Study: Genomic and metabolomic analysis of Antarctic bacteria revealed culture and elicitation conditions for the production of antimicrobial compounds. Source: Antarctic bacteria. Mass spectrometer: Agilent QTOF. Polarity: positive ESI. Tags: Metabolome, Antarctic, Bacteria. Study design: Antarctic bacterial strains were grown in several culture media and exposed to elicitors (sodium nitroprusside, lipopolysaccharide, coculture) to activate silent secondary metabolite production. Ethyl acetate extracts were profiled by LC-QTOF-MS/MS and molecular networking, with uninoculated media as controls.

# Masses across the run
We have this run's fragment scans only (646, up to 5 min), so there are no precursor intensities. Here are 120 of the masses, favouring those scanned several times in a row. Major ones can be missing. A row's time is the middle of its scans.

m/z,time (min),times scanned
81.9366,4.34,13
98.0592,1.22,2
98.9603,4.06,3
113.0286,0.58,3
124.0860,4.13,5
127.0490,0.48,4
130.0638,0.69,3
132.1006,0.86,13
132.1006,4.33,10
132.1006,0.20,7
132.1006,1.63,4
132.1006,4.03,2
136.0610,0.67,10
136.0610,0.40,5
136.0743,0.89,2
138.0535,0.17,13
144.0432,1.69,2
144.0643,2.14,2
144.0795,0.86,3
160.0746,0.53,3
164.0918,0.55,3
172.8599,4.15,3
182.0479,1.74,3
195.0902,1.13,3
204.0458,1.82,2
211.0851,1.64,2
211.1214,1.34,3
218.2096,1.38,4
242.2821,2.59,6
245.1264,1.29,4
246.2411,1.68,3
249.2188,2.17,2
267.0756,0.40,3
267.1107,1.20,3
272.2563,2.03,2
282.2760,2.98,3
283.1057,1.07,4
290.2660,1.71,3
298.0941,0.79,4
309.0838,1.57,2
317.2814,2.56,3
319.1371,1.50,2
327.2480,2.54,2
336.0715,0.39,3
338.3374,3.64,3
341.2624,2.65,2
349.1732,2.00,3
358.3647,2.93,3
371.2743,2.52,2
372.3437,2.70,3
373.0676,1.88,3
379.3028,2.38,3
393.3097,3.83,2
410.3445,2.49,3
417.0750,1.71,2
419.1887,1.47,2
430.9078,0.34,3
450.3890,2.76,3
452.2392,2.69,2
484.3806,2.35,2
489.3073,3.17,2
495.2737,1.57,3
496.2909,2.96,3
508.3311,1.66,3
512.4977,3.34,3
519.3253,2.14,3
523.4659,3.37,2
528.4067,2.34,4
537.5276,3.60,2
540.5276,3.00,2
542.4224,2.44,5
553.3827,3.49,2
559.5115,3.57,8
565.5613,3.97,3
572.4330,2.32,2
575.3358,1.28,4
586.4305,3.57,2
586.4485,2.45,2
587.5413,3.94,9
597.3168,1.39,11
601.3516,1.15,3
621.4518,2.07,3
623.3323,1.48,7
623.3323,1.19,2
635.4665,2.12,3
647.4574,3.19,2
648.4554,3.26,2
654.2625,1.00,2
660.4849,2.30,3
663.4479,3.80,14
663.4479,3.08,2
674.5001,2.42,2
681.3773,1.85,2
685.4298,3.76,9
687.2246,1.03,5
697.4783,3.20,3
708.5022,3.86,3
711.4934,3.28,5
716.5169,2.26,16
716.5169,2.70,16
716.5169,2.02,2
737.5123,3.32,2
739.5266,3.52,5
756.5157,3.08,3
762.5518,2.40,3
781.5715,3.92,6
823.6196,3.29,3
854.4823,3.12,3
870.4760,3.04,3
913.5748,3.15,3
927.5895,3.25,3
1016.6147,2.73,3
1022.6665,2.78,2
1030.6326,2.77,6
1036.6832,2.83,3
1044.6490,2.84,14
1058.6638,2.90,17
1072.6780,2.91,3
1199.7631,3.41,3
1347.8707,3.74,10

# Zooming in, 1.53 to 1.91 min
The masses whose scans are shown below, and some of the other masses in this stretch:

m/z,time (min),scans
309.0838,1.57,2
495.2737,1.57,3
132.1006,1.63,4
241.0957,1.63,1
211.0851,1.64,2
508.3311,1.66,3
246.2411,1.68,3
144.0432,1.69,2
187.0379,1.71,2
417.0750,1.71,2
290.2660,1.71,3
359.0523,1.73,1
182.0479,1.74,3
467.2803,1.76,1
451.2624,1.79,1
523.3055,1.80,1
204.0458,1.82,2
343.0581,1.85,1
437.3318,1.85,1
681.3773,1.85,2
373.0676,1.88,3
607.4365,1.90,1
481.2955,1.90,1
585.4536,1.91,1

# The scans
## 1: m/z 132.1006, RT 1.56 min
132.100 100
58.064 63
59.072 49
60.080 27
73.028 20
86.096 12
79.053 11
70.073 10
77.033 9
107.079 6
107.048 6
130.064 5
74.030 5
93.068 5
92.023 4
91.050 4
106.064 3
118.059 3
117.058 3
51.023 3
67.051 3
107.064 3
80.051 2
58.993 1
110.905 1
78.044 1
C6H14NO2+; most likely C6H13NO2 as [M+H]+. No structure assigned.
Ranked candidates for C6H13NO2 [M+H]+: Beta-alanine betaine, C[N+](C)(C)CCC(=O)[O-] 0.53; other 0.47
Peak assignments: 51.023: C4H3+; 58.064: C3H8N+ (C3H6O2 lost); 60.080: C3H10N+ (C3H4O2 lost); 73.028: C3H5O2+ (C3H9N lost); 79.053: C6H7+ (2 H2O + NH3 lost); 86.096: C5H12N+ (CH2O2 lost); 132.100: C6H14NO2+ (precursor)

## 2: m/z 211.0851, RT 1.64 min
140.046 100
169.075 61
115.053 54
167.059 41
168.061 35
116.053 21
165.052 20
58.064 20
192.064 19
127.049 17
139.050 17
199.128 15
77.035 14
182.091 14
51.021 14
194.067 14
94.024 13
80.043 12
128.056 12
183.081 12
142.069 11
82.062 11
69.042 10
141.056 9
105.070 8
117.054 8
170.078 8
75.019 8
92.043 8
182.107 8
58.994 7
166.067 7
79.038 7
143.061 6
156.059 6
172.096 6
C13H11N2O+; most likely C13H10N2O as [M+H]+. No structure assigned. Much of the strong signal is not assigned to this ion.

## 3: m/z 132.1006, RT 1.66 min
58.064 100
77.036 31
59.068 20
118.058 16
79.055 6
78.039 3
The ion is C6H14NO2+. A better scan would help confirm this.
Ranked candidates: Alanine betaine, CC(C(=O)[O-])[N+](C)(C)C as [M+H]+ 0.30; (2-methoxy-2-oxoethyl)-trimethylazanium, COC(=O)C[N+](C)(C)C as [M]+ 0.06; Beta-alanine betaine, C[N+](C)(C)CCC(=O)[O-] as [M+H]+ 0.04; (3-hydroxy-2-oxopropyl)-trimethylazanium, C[N+](C)(C)CC(=O)CO as [M]+ 0.03; other 0.57
Peak assignments: 58.064: C3H8N+ (C3H6O2 lost); 79.055: C6H7+ (2 H2O + NH3 lost)

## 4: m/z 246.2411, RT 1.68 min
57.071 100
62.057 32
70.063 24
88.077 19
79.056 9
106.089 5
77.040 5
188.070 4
The ion is C14H32NO2+. A better scan would help confirm this.
Peak assignments: 57.071: C4H9+ (C10H23NO2 lost)

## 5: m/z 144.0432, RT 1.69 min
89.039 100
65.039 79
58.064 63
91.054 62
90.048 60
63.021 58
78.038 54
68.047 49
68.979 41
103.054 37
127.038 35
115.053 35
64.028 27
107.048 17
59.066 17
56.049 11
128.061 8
The ion is C9H6NO+. A better scan would help confirm this. Much of the strong signal is not assigned to this ion.

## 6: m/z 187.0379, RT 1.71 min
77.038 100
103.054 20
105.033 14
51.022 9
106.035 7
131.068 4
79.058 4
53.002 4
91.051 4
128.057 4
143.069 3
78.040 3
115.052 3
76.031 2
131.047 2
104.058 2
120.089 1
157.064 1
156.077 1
The ion is C11H7O3+.

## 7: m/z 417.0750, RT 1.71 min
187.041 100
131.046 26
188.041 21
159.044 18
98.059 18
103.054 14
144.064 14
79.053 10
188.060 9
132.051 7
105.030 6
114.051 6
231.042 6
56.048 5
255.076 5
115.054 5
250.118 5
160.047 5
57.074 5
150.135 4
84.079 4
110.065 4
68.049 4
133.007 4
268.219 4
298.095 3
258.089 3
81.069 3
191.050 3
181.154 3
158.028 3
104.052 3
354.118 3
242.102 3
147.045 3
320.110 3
Small ions: 115.054 C9H7+, 103.054 C8H7+, 56.048 C3H6N+. No confident formula. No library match.

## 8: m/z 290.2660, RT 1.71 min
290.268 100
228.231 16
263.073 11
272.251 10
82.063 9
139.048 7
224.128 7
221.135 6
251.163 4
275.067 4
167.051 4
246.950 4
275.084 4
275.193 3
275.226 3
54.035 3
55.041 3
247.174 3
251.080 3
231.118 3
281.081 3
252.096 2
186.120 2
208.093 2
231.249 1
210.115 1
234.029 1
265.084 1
The ion is C16H36NO3+. A better scan would help confirm this.

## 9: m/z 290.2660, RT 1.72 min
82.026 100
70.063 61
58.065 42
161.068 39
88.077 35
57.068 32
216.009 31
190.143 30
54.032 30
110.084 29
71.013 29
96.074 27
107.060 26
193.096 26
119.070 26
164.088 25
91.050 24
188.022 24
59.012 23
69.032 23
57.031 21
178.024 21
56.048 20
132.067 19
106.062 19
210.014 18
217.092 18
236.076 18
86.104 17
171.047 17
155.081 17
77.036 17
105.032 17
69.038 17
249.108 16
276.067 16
The ion is C16H36NO3+. A better scan would help confirm this. Much of the strong signal is not assigned to this ion.

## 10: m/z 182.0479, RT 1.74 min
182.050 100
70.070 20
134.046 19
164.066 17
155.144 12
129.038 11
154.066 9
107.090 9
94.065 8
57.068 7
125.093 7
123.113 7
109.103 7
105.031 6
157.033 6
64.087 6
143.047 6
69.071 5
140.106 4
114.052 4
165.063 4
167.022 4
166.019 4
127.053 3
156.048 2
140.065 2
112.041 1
The ion is C6H8N5S+. A better scan would help confirm this.

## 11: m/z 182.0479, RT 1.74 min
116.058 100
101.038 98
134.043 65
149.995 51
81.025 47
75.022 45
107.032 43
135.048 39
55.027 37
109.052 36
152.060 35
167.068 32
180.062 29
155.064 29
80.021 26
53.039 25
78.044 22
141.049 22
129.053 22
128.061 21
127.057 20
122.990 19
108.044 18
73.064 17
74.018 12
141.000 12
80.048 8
The ion is C6H8N5S+. A better scan would help confirm this. Much of the strong signal is not assigned to this ion.

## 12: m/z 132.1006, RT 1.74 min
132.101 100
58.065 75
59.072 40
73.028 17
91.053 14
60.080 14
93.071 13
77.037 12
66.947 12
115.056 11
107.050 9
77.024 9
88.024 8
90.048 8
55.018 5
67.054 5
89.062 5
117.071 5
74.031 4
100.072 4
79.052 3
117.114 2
The ion is C6H14NO2+. A better scan would help confirm this.
Ranked candidates: (2-hydroxy-3-oxopropyl)-trimethylazanium, C[N+](C)(C)CC(O)C=O as [M]+ 0.17; Beta-alanine betaine, C[N+](C)(C)CCC(=O)[O-] as [M+H]+ 0.13; other 0.70
Peak assignments: 55.018: C3H3O+; 58.065: C3H8N+ (C3H6O2 lost); 60.080: C3H10N+ (C3H4O2 lost); 67.054: C5H7+; 73.028: C3H5O2+ (C3H9N lost); 79.052: C6H7+ (2 H2O + NH3 lost); 132.101: C6H14NO2+ (precursor)

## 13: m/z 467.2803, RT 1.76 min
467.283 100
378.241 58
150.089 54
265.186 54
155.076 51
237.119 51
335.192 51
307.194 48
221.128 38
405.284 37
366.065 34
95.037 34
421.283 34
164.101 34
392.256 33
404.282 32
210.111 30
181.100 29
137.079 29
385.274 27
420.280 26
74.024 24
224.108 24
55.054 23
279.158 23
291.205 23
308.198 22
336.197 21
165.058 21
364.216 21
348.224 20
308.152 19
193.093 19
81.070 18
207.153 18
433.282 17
Small ions: 81.070 C6H9+, 74.024 C2H4NO2+, 55.054 C4H7+. No confident formula. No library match.

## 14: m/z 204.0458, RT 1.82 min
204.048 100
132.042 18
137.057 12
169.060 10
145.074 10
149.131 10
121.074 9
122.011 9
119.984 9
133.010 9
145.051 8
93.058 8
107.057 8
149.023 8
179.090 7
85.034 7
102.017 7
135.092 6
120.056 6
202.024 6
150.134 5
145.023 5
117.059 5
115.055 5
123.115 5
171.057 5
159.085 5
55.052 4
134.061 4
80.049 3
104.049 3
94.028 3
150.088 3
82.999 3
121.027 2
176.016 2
No confident formula. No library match.

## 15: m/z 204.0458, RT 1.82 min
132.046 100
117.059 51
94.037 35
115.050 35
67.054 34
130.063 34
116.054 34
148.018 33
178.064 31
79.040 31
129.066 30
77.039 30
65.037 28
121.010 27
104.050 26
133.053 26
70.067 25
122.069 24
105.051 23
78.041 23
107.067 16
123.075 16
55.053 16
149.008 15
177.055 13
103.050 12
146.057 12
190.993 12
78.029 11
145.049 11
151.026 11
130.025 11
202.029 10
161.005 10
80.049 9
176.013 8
No confident formula. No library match.

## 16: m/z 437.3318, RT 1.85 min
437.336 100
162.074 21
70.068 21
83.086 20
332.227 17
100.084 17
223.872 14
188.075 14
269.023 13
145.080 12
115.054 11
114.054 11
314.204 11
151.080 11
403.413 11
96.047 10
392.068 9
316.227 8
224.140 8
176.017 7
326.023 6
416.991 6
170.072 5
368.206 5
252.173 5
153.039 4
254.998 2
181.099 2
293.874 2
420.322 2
Small ions: 115.054 C9H7+, 83.086 C6H11+. No confident formula. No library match.

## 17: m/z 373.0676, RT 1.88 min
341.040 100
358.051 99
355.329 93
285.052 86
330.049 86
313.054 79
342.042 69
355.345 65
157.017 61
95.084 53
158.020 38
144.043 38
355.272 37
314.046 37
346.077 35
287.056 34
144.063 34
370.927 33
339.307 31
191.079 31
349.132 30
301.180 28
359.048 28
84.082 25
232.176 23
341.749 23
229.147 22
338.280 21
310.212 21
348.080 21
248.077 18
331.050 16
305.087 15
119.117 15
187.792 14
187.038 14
Mass differences fit CH4O to 341.040. Small ions: 119.117 C5H15N2O+. No confident formula. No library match.

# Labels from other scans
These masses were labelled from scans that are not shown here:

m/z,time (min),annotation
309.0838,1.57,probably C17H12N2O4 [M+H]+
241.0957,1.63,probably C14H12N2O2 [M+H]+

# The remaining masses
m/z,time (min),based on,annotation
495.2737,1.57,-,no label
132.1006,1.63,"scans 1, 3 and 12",probably C6H13NO2 [M+H]+
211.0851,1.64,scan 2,probably C13H10N2O [M+H]+ (the spectrum may be mixed)
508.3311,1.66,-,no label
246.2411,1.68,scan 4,probably C14H32NO2+
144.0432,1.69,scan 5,probably C9H6NO+ (the spectrum may be mixed)
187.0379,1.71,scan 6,probably C11H7O3+
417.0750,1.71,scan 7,no label
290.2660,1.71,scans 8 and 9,probably C16H36NO3+
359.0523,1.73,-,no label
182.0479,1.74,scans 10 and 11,probably C6H8N5S+
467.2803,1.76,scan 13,no label
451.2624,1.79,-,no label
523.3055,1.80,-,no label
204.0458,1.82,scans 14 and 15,no label
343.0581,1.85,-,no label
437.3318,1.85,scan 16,no label
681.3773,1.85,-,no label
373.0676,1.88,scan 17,no label
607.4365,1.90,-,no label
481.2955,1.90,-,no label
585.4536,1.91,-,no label